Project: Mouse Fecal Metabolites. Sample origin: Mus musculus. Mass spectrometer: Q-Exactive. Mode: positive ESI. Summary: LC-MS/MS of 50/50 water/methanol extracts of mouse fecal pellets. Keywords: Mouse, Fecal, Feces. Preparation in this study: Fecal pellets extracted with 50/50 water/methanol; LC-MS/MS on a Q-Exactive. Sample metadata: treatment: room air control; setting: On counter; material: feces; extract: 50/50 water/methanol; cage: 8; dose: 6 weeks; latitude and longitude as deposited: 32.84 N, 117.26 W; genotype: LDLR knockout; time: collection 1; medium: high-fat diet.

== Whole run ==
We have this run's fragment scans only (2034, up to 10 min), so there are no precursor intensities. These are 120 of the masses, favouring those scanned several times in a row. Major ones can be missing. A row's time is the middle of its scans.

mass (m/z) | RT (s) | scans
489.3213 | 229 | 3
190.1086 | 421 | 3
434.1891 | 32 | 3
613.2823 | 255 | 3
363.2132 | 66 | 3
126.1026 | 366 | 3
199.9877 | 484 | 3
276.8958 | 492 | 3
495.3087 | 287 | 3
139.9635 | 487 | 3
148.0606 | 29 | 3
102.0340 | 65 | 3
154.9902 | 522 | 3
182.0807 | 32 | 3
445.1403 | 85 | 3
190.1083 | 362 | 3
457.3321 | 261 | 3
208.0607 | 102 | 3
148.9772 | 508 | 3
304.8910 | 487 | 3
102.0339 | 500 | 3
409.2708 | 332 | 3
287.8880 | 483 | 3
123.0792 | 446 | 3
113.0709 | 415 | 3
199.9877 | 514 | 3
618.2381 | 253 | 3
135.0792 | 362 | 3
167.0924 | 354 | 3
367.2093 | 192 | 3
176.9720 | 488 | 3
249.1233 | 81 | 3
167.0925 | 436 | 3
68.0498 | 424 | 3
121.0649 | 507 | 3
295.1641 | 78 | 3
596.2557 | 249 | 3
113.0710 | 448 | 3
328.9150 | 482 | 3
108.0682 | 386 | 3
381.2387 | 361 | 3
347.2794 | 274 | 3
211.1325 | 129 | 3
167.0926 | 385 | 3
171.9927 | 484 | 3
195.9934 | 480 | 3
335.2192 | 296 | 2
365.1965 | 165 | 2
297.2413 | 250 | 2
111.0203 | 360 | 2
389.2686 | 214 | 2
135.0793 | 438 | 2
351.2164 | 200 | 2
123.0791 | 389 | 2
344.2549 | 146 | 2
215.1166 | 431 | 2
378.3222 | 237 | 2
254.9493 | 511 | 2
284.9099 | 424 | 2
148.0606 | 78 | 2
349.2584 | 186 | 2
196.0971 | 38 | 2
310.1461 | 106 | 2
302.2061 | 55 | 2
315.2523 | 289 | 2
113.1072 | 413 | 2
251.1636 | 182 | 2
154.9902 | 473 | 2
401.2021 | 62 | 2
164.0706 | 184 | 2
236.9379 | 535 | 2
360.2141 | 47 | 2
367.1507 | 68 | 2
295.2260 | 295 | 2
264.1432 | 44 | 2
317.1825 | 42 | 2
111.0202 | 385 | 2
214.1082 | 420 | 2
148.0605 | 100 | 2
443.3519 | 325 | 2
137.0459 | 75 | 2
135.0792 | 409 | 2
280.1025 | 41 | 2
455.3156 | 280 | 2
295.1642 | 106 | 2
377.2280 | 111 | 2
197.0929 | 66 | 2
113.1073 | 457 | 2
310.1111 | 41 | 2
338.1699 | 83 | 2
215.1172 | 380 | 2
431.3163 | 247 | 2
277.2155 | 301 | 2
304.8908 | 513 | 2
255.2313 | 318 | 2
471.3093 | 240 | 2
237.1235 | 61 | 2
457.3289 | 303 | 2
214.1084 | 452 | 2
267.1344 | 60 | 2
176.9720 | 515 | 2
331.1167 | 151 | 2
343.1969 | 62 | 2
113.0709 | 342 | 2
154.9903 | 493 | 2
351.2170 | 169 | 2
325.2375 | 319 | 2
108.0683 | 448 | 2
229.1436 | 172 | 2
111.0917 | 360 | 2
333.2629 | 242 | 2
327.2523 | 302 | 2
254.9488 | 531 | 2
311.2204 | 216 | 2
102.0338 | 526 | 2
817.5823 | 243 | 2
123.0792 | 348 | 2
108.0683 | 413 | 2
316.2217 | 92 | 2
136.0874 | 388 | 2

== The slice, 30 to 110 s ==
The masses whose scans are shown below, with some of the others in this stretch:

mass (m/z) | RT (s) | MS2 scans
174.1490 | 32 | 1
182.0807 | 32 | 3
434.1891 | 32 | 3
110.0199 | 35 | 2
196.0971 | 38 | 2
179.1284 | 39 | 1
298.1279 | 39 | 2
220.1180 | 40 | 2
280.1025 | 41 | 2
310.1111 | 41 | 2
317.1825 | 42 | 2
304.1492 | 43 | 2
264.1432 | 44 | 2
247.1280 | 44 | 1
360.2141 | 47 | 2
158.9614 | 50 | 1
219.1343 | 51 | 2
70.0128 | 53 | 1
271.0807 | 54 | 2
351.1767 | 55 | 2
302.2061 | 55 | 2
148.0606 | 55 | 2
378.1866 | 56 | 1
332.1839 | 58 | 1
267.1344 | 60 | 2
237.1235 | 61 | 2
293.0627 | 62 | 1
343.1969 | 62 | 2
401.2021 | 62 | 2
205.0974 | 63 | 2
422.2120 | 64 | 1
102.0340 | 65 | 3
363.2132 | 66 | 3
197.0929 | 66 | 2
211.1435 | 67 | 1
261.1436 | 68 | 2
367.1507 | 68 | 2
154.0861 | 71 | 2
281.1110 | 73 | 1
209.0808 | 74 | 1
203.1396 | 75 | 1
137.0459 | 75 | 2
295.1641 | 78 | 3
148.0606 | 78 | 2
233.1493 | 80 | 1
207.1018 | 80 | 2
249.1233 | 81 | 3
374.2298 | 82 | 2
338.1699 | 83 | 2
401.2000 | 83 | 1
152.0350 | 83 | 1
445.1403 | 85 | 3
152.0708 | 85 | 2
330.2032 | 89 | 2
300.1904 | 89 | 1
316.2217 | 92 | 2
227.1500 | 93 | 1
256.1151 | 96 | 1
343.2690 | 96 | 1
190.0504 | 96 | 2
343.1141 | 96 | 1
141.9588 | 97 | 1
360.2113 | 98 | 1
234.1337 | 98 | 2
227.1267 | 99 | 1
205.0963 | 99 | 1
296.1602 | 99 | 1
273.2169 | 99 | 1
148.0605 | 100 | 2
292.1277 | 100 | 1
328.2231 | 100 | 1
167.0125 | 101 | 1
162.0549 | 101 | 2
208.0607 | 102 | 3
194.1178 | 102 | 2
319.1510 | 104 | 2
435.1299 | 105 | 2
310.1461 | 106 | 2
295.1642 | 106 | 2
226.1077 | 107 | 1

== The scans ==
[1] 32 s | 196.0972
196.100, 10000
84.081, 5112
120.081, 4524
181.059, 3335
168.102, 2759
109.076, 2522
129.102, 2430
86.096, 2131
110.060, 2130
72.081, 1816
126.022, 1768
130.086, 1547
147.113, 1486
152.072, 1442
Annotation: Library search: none. No confident formula. Losses from the precursor: CO to 168.102. Fragments with one fitting formula: 120.081 C8H10N+, 86.096 C5H12N+, 84.081 C5H10N+, 72.081 C4H10N+. Commonly read as 120.081 (phenylalanine immonium), 86.096 (leucine or isoleucine immonium), 84.081 (lysine or pipecolate immonium), though other structures fit.

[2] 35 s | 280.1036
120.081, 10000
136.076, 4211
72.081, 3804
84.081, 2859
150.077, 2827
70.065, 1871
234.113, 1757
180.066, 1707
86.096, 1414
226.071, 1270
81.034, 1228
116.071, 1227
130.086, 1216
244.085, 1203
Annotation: Tentative composition C10H18NO8+. Confidence 0.70.
Peaks: 226.071 C10H12NO5+ (loss of 3 H2O) | 180.066 C9H10NO3+ | 150.077 C5H12NO4+ | 136.076 C8H10NO+ | 130.086 C6H12NO2+ | 120.081 C8H10N+ | 116.071 C5H10NO2+ | 86.096 C5H12N+ | 84.081 C5H10N+ | 81.034 C5H5O+ | 72.081 C4H10N+ | 70.065 C4H8N+

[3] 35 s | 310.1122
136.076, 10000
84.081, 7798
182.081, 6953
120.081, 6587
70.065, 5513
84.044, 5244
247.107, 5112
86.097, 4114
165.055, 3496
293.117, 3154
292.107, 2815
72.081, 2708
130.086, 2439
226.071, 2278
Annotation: Tentative composition C11H20NO9+. Confidence 0.50.
Ranked candidates for C11H19NO9 [M+H]+: O=C(O)CCC(NCC(=O)C(O)C(O)C(O)CO)C(=O)O 0.10 | none of these 0.90
Peaks: 226.071 C10H12NO5+ | 182.081 C9H12NO3+ | 165.055 C9H9O3+ | 136.076 C8H10NO+ | 130.086 C6H12NO2+ | 120.081 C8H10N+ | 86.097 C5H12N+ | 84.081 C5H10N+ | 84.044 C4H6NO+ | 72.081 C4H10N+ | 70.065 C4H8N+

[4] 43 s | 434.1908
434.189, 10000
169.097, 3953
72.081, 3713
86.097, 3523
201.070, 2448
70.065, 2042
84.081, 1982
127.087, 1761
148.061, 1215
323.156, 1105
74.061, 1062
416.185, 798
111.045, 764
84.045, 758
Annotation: Tentative composition C17H32N5O4S2+. A better scan would help confirm this. Confidence 0.65.
Peaks: 434.189 C17H32N5O4S2+ (precursor) | 169.097 C8H13N2O2+ | 127.087 C6H11N2O+ | 111.045 C6H7O2+ | 86.097 C5H12N+ | 84.081 C5H10N+ | 84.045 C4H6NO+ | 74.061 C3H8NO+ | 72.081 C4H10N+ | 70.065 C4H8N+

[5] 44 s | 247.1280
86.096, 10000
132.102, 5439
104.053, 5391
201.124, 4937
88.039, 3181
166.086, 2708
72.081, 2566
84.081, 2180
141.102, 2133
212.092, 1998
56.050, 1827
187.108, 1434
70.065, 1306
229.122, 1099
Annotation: [M+H]+ of C10H18N2O5; a weak lead is Asp-Ile, CCC(C)C(NC(=O)C(N)CC(=O)O)C(=O)O or something close to it. Confidence 0.61. Likely class: Carboxylic acids and derivatives.
Peaks: 212.092 C10H14NO4+ (loss of H2O + NH3) | 201.124 C9H17N2O3+ (loss of CH2O2) | 187.108 C8H15N2O3+ (loss of C2H4O2) | 166.086 C9H12NO2+ | 141.102 C7H13N2O+ | 132.102 C6H14NO2+ | 88.039 C3H6NO2+ | 86.096 C5H12N+ | 84.081 C5H10N+ | 72.081 C4H10N+ | 70.065 C4H8N+ | 56.050 C3H6N+

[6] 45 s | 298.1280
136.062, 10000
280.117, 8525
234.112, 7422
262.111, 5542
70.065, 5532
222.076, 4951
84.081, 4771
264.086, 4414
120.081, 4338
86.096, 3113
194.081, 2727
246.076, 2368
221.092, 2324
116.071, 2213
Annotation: C14H20NO6+; most likely C14H19NO6 as [M+H]+. No structure assigned. Confidence 0.92.
Peaks: 280.117 C14H18NO5+ (loss of H2O) | 264.086 C13H14NO5+ | 246.076 C13H12NO4+ | 234.112 C13H16NO3+ (loss of CH2O2 + H2O) | 222.076 C11H12NO4+ (loss of C3H8O2) | 194.081 C10H12NO3+ | 120.081 C8H10N+ | 116.071 C5H10NO2+ | 86.096 C5H12N+ | 84.081 C5H10N+ | 70.065 C4H8N+

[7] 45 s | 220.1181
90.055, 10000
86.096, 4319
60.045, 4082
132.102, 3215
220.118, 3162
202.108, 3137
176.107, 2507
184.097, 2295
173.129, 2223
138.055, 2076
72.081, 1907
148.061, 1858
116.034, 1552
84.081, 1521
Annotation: [M+H]+ of C9H17NO5; best candidate, uncertain: pantothenic acid, CC(C)(CO)C(O)C(=O)NCCC(=O)O. Confidence 0.56.
Ranked candidates for C9H17NO5 [M+H]+: pantothenic acid, CC(C)(CO)C(O)C(=O)NCCC(=O)O 0.56 | none of these 0.44
Peaks: 220.118 C9H18NO5+ (precursor) | 202.108 C9H16NO4+ (loss of H2O) | 184.097 C9H14NO3+ (loss of 2 H2O) | 148.061 C5H10NO4+ (loss of C4H8O) | 138.055 C7H8NO2+ | 132.102 C6H14NO2+ (loss of C3H4O3) | 116.034 C4H6NO3+ | 90.055 C3H8NO2+ | 86.096 C5H12N+ | 84.081 C5H10N+ | 72.081 C4H10N+ | 60.045 C2H6NO+

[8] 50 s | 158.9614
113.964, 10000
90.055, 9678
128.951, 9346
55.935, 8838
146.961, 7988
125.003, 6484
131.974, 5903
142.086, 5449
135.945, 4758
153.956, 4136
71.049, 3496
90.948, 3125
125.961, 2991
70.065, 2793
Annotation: Likely salt cluster ion. Confidence 0.96.

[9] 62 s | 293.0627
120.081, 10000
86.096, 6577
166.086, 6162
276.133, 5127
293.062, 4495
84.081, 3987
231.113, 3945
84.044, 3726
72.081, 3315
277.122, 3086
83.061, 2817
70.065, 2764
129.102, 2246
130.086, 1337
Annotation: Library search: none. No confident formula. Fragments with one fitting formula: 86.096 C5H12N+, 84.081 C5H10N+, 84.044 C4H6NO+, 83.061 C4H7N2+, 72.081 C4H10N+, 70.065 C4H8N+. Commonly read as 86.096 (leucine or isoleucine immonium), 84.081 (lysine or pipecolate immonium), 84.044 (glutamate or glutamine fragment), though other structures fit.

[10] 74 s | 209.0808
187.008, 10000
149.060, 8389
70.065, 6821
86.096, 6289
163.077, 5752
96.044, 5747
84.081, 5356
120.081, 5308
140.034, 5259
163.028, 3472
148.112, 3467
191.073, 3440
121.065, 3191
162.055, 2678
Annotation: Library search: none. No confident formula. Losses from the precursor: C2H4O2 to 149.060. Fragments with one fitting formula: 140.034 C6H6NO3+, 70.065 C4H8N+. Commonly read as 70.065 (proline immonium), though other structures fit.

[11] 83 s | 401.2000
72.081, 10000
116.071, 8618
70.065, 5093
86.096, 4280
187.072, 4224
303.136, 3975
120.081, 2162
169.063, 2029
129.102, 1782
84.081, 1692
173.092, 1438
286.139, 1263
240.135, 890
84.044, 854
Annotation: C17H29N4O7+; most likely C17H28N4O7 as [M+H]+. No structure assigned. Confidence 0.91.
Ranked candidates for C17H28N4O7 [M+H]+: CC(C)C(NC(=O)CNC(=O)C(N)CCC(=O)O)C(=O)N1CCCC1C(=O)O (in silico) 0.16 | none of these 0.84
Peaks: 303.136 C16H19N2O4+ | 286.139 C12H20N3O5+ | 240.135 C11H18N3O3+ | 187.072 C7H11N2O4+ | 173.092 C7H13N2O3+ | 129.102 C6H13N2O+ | 120.081 C8H10N+ | 116.071 C5H10NO2+ | 86.096 C5H12N+ | 84.081 C5H10N+ | 84.044 C4H6NO+ | 72.081 C4H10N+ | 70.065 C4H8N+

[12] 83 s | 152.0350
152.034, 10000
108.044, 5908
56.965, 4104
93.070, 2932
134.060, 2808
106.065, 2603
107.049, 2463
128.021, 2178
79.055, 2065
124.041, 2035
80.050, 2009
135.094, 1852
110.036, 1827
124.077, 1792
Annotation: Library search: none. No confident formula. Losses from the precursor: CO to 124.041, CO2 to 108.044. Fragments with one fitting formula: 124.041 C6H6NO2+, 80.050 C5H6N+.

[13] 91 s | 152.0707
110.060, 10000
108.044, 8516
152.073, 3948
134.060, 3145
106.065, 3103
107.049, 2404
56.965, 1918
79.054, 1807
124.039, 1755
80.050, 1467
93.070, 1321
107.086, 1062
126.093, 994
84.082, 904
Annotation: Ion formula C8H10NO2+; adduct and structure open. Possibly formed in the source. Confidence 1.00.
Peaks: 134.060 C8H8NO+ (loss of H2O) | 124.039 C6H6NO2+ (loss of C2H4) | 110.060 C6H8NO+ (loss of C2H2O) | 108.044 C6H6NO+ (loss of C2H4O) | 107.049 C7H7O+ (loss of CH3NO) | 106.065 C7H8N+ (loss of CH2O2) | 93.070 C7H9+ (loss of CHNO2) | 80.050 C5H6N+ (loss of C3H4O2) | 79.054 C6H7+ (loss of C2H3NO2)

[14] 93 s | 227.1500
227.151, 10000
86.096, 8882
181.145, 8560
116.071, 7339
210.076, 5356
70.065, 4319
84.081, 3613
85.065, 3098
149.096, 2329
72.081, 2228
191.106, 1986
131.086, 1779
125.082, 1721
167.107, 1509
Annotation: Tentative composition C10H19N4O2+. Confidence 0.69.
Peaks: 227.151 C10H19N4O2+ (precursor) | 181.145 C9H17N4+ (loss of CH2O2) | 125.082 C5H9N4+ | 116.071 C5H10NO2+ | 86.096 C5H12N+ | 85.065 C5H9O+ | 84.081 C5H10N+ | 72.081 C4H10N+ | 70.065 C4H8N+

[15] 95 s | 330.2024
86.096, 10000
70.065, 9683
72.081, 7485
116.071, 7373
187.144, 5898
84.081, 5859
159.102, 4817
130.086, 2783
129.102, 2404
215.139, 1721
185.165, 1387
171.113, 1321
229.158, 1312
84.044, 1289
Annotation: C15H28N3O5+; most likely C15H27N3O5 as [M+H]+. No structure assigned. Confidence 0.98. Likely class: Carboxylic acids and derivatives.
Ranked candidates for C15H27N3O5 [M+H]+: Thr-Ile-Pro, CCC(C)C(NC(=O)C(N)C(C)O)C(=O)N1CCCC1C(=O)O 0.10 | Thr-Leu-Pro, CC(C)CC(NC(=O)C(N)C(C)O)C(=O)N1CCCC1C(=O)O 0.07 | none of these 0.83
Peaks: 215.139 C10H19N2O3+ | 187.144 C9H19N2O2+ | 185.165 C10H21N2O+ | 171.113 C8H15N2O2+ | 159.102 C8H15O3+ | 130.086 C6H12NO2+ | 129.102 C6H13N2O+ | 116.071 C5H10NO2+ | 86.096 C5H12N+ | 84.081 C5H10N+ | 84.044 C4H6NO+ | 72.081 C4H10N+ | 70.065 C4H8N+

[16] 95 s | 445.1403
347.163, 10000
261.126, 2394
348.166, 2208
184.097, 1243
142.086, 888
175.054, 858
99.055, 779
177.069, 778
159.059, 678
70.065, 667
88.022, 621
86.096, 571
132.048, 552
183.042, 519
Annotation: C15H30N2O9PS+; most likely C15H29N2O9PS as [M+H]+. No structure assigned. Confidence 0.95. Likely class: Carboxylic acids and derivatives.
Ranked candidates for C15H29N2O9PS [M+H]+: CC(O)CC(=O)SCCNC(=O)CCNC(=O)C(O)C(C)(C)COP(=O)(O)O (in silico) 0.17 | none of these 0.83
Peaks: 347.163 C15H27N2O5S+ (loss of H3PO4) | 184.097 C9H14NO3+ | 183.042 C5H12O5P+ | 159.059 C6H11N2OS+ | 142.086 C7H12NO2+ | 132.048 C5H10NOS+ | 99.055 C4H7N2O+ | 88.022 C3H6NS+ | 86.096 C5H12N+ | 70.065 C4H8N+

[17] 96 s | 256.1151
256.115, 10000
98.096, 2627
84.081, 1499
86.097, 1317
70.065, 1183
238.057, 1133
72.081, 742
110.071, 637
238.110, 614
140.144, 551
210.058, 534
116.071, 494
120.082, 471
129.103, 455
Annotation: C10H19NNaO5+; most likely C10H19NO5 as [M+Na]+. No structure assigned. Confidence 0.71.
Ranked candidates for C10H19NO5 [M+Na]+: Hopantenic acid, CC(C)(CO)C(O)C(=O)NCCCC(=O)O 0.45 | none of these 0.55
Peaks: 256.115 C10H19NNaO5+ (precursor) | 116.071 C5H10NO2+ | 98.096 C6H12N+ | 86.097 C5H12N+ | 84.081 C5H10N+ | 72.081 C4H10N+ | 70.065 C4H8N+

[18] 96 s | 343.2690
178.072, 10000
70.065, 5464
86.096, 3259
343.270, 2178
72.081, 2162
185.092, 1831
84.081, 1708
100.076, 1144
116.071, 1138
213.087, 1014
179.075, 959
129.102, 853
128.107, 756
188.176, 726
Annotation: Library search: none. Tentative formulas, best first: C17H35N4O3+, score 0.10. Fragments with one fitting formula: 116.071 C5H10NO2+, 86.096 C5H12N+, 84.081 C5H10N+, 72.081 C4H10N+, 70.065 C4H8N+. Commonly read as 86.096 (leucine or isoleucine immonium), 84.081 (lysine or pipecolate immonium), 70.065 (proline immonium), though other structures fit.

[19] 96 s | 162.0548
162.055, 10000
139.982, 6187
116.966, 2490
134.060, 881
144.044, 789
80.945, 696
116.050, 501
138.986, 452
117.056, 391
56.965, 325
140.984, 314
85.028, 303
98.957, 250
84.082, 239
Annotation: Ion formula C9H8NO2+; adduct and structure open. A better scan would help confirm this.

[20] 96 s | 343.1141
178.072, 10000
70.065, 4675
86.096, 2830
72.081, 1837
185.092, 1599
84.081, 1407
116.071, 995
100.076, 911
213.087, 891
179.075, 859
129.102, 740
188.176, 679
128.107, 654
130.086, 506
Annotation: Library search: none. Tentative formulas, best first: C14H19N2O8+, score 0.39; C15H23N2O3S2+, score 0.14. Fragments with one fitting formula: 116.071 C5H10NO2+, 86.096 C5H12N+, 84.081 C5H10N+, 72.081 C4H10N+, 70.065 C4H8N+. Commonly read as 86.096 (leucine or isoleucine immonium), 70.065 (proline immonium), though other structures fit.

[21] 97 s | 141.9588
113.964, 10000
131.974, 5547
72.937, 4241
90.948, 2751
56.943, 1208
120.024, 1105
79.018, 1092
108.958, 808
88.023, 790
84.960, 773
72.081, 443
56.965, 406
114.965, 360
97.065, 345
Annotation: Likely inorganic or metal-containing ion. Confidence 0.80.

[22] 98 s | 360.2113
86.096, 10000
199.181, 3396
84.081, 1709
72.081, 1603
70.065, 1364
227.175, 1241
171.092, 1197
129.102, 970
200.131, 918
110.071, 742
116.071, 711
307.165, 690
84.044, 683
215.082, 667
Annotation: [M+H]+ of C16H29N3O6; a weak lead is Leu-Leu-Asp, CC(C)CC(N)C(=O)NC(CC(C)C)C(=O)NC(CC(=O)O)C(=O)O or something close to it. Confidence 0.51.
Ranked candidates for C16H29N3O6 [M+H]+: Leu-Leu-Asp, CC(C)CC(N)C(=O)NC(CC(C)C)C(=O)NC(CC(=O)O)C(=O)O 0.30 | Leu-Ile-Asp, CCC(C)C(NC(=O)C(N)CC(C)C)C(=O)NC(CC(=O)O)C(=O)O 0.07 | Ile-Leu-Asp, CCC(C)C(N)C(=O)NC(CC(C)C)C(=O)NC(CC(=O)O)C(=O)O 0.05 | Ile-Ile-Asp, CCC(C)C(N)C(=O)NC(C(=O)NC(CC(=O)O)C(=O)O)C(C)CC 0.05 | none of these 0.53
Peaks: 307.165 C16H23N2O4+ (loss of 2 H2O + NH3) | 227.175 C12H23N2O2+ | 199.181 C11H23N2O+ | 171.092 C11H11N2+ | 129.102 C6H13N2O+ | 116.071 C5H10NO2+ | 110.071 C5H8N3+ | 86.096 C5H12N+ | 84.081 C5H10N+ | 84.044 C4H6NO+ | 72.081 C4H10N+ | 70.065 C4H8N+

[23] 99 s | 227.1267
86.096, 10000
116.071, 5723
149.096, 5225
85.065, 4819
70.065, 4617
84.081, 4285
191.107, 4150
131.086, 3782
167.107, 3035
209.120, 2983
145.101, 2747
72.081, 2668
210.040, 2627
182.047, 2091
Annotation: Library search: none. No confident formula. Losses from the precursor: 2 H2O to 191.107, C2H4O2 to 167.107. Fragments with one fitting formula: 86.096 C5H12N+, 84.081 C5H10N+, 72.081 C4H10N+, 70.065 C4H8N+. Commonly read as 86.096 (leucine or isoleucine immonium), 84.081 (lysine or pipecolate immonium), 70.065 (proline immonium), though other structures fit.

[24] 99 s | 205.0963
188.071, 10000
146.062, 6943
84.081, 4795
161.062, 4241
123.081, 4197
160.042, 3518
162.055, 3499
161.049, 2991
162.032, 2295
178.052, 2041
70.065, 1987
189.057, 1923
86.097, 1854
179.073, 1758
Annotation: Ion formula C11H13N2O2+; adduct and structure open.

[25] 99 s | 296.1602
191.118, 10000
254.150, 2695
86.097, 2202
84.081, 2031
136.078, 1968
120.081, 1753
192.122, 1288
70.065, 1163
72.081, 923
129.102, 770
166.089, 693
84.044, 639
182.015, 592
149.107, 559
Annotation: C14H22N3O4+; most likely C14H21N3O4 as [M+H]+. No structure assigned. Confidence 0.71.
Peaks: 254.150 C12H20N3O3+ (loss of C2H2O) | 191.118 C11H15N2O+ | 149.107 C9H13N2+ | 129.102 C6H13N2O+ | 120.081 C8H10N+ | 86.097 C5H12N+ | 84.081 C5H10N+ | 84.044 C4H6NO+ | 72.081 C4H10N+ | 70.065 C4H8N+

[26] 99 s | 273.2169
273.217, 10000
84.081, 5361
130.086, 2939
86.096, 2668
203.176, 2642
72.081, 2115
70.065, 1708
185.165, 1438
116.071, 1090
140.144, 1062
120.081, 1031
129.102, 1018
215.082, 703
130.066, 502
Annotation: C14H29N2O3+; most likely C14H28N2O3 as [M+H]+. No structure assigned. Confidence 0.96. Likely class: Carboxylic acids and derivatives.
Peaks: 273.217 C14H29N2O3+ (precursor) | 203.176 C10H23N2O2+ (loss of C4H6O) | 185.165 C10H21N2O+ (loss of C4H8O2) | 140.144 C9H18N+ | 130.086 C6H12NO2+ | 130.066 C9H8N+ | 129.102 C6H13N2O+ | 120.081 C8H10N+ | 116.071 C5H10NO2+ | 86.096 C5H12N+ | 84.081 C5H10N+ | 72.081 C4H10N+ | 70.065 C4H8N+

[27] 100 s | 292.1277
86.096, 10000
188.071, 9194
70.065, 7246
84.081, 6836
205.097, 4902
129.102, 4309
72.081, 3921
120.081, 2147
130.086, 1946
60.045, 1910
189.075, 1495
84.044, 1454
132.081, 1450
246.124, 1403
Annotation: Likely NC(CO)C(=O)NC(Cc1c[nH]c2ccccc12)C(=O)O or a close isomer (C14H17N3O4, [M+H]+). Confidence 0.71. Likely class: Carboxylic acids and derivatives.
Peaks: 246.124 C13H16N3O2+ (loss of CH2O2) | 205.097 C11H13N2O2+ (loss of C3H5NO2) | 188.071 C11H10NO2+ | 132.081 C9H10N+ | 130.086 C6H12NO2+ | 129.102 C6H13N2O+ | 120.081 C8H10N+ | 86.096 C5H12N+ | 84.081 C5H10N+ | 84.044 C4H6NO+ | 72.081 C4H10N+ | 70.065 C4H8N+ | 60.045 C2H6NO+

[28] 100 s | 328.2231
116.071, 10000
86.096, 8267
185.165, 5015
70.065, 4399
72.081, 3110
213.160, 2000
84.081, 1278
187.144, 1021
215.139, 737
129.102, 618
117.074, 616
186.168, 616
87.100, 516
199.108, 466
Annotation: C16H30N3O4+; most likely C16H29N3O4 as [M+H]+. No structure assigned. Confidence 0.97. Likely class: Carboxylic acids and derivatives.
Ranked candidates for C16H29N3O4 [M+H]+: Ile-Val-Pro, CCC(C)C(N)C(=O)NC(C(=O)N1CCCC1C(=O)O)C(C)C 0.10 | Val-Ile-Pro, CCC(C)C(NC(=O)C(N)C(C)C)C(=O)N1CCCC1C(=O)O 0.08 | Leu-Val-Pro, CC(C)CC(N)C(=O)NC(C(=O)N1CCCC1C(=O)O)C(C)C 0.06 | Val-Leu-Pro, CC(C)CC(NC(=O)C(N)C(C)C)C(=O)N1CCCC1C(=O)O 0.04 | none of these 0.72
Peaks: 215.139 C10H19N2O3+ | 213.160 C11H21N2O2+ | 199.108 C9H15N2O3+ | 187.144 C9H19N2O2+ | 185.165 C10H21N2O+ | 129.102 C6H13N2O+ | 116.071 C5H10NO2+ | 86.096 C5H12N+ | 84.081 C5H10N+ | 72.081 C4H10N+ | 70.065 C4H8N+

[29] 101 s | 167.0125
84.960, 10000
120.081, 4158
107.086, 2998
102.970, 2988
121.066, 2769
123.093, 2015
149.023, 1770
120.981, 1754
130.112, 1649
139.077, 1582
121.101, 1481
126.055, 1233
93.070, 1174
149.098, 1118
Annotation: Likely calcium adduct ion: CaC5H7N2O2+. A better scan would help confirm this. Confidence 0.87.

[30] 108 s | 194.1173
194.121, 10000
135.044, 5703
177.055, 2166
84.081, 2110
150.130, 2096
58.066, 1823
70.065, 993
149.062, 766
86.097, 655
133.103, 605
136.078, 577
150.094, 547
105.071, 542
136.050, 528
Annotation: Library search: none. No confident formula. Losses from the precursor: C3H9N to 135.044. Fragments with one fitting formula: 105.071 C8H9+, 86.097 C5H12N+, 84.081 C5H10N+, 70.065 C4H8N+, 58.066 C3H8N+. Commonly read as 84.081 (lysine or pipecolate immonium), 70.065 (proline immonium), though other structures fit.

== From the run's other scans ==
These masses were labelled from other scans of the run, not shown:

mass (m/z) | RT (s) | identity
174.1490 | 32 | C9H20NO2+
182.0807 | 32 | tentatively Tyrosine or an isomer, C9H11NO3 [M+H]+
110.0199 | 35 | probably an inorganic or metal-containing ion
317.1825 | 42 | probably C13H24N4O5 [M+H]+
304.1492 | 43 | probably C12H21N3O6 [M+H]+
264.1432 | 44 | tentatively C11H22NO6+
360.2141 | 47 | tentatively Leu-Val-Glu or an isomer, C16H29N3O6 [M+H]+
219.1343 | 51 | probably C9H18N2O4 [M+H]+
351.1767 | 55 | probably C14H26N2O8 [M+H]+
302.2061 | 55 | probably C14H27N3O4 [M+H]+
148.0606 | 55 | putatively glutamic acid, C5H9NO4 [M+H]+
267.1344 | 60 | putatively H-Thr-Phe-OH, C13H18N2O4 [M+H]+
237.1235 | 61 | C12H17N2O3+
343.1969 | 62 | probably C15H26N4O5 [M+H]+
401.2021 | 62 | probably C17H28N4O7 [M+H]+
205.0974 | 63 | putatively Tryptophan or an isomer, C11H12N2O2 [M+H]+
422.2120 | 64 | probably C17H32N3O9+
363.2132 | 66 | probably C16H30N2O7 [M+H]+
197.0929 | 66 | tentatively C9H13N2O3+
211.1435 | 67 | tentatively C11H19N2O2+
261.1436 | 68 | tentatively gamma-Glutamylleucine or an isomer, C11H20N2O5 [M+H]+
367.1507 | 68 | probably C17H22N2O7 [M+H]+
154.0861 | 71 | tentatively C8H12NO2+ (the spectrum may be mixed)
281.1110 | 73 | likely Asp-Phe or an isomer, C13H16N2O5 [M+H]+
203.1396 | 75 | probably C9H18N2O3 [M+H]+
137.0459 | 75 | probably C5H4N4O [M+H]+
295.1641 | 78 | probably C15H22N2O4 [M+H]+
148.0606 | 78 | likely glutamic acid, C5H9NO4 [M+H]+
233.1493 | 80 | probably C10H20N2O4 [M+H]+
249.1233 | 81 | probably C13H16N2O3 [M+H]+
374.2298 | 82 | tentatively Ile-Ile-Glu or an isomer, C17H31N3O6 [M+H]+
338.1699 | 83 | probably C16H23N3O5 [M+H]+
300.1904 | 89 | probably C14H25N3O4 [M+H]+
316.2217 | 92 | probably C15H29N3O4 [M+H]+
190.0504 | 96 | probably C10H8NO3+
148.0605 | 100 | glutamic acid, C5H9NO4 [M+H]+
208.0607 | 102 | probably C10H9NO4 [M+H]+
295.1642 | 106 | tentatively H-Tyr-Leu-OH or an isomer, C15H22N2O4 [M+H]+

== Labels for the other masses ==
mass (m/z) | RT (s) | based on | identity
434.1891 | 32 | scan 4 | tentatively C17H32N5O4S2+
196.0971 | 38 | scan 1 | no label
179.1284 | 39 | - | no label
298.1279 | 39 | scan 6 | probably C14H19NO6 [M+H]+
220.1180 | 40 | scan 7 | tentatively pantothenic acid, C9H17NO5 [M+H]+
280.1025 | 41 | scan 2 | tentatively C10H18NO8+
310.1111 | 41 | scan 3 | tentatively C11H20NO9+
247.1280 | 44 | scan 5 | tentatively Asp-Ile or an isomer, C10H18N2O5 [M+H]+
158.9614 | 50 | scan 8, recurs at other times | probably a salt cluster ion (perhaps background, or a peak's tail)
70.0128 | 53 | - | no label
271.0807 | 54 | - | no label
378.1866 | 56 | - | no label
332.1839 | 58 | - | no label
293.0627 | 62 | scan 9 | no label
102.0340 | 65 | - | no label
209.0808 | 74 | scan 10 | no label
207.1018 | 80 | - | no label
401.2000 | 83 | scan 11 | probably C17H28N4O7 [M+H]+
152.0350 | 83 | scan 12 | no label
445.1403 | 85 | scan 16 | probably C15H29N2O9PS [M+H]+
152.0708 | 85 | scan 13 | C8H10NO2+
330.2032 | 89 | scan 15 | probably C15H27N3O5 [M+H]+
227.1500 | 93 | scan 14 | tentatively C10H19N4O2+
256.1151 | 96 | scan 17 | probably C10H19NO5 [M+Na]+
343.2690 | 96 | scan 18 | no label
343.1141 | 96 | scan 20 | no label
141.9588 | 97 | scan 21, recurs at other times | probably an inorganic or metal-containing ion (perhaps background, or a peak's tail)
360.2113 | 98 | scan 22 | tentatively Leu-Leu-Asp or an isomer, C16H29N3O6 [M+H]+
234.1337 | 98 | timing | probably [M+H]+ of the molecule that gives 256.1151 (C10H19NO5)
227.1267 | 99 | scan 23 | no label
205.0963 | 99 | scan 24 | probably C11H13N2O2+
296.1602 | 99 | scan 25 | probably C14H21N3O4 [M+H]+
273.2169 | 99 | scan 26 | probably C14H28N2O3 [M+H]+
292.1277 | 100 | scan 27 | likely NC(CO)C(=O)NC(Cc1c[nH]c2ccccc12)C(=O)O or an isomer, C14H17N3O4 [M+H]+
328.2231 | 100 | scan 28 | probably C16H29N3O4 [M+H]+
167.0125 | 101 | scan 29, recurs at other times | probably a calcium adduct ion (perhaps background, or a peak's tail)
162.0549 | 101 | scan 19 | probably C9H8NO2+
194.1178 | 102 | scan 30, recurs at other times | no label (perhaps background, or a peak's tail)
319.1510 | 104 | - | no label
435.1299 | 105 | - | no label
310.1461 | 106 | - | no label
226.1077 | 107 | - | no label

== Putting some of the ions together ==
- At 96 s, 2 masses probably come from one molecule, C10H19NO5: 256.1151 [M+Na]+ and 234.1337 [M+H]+.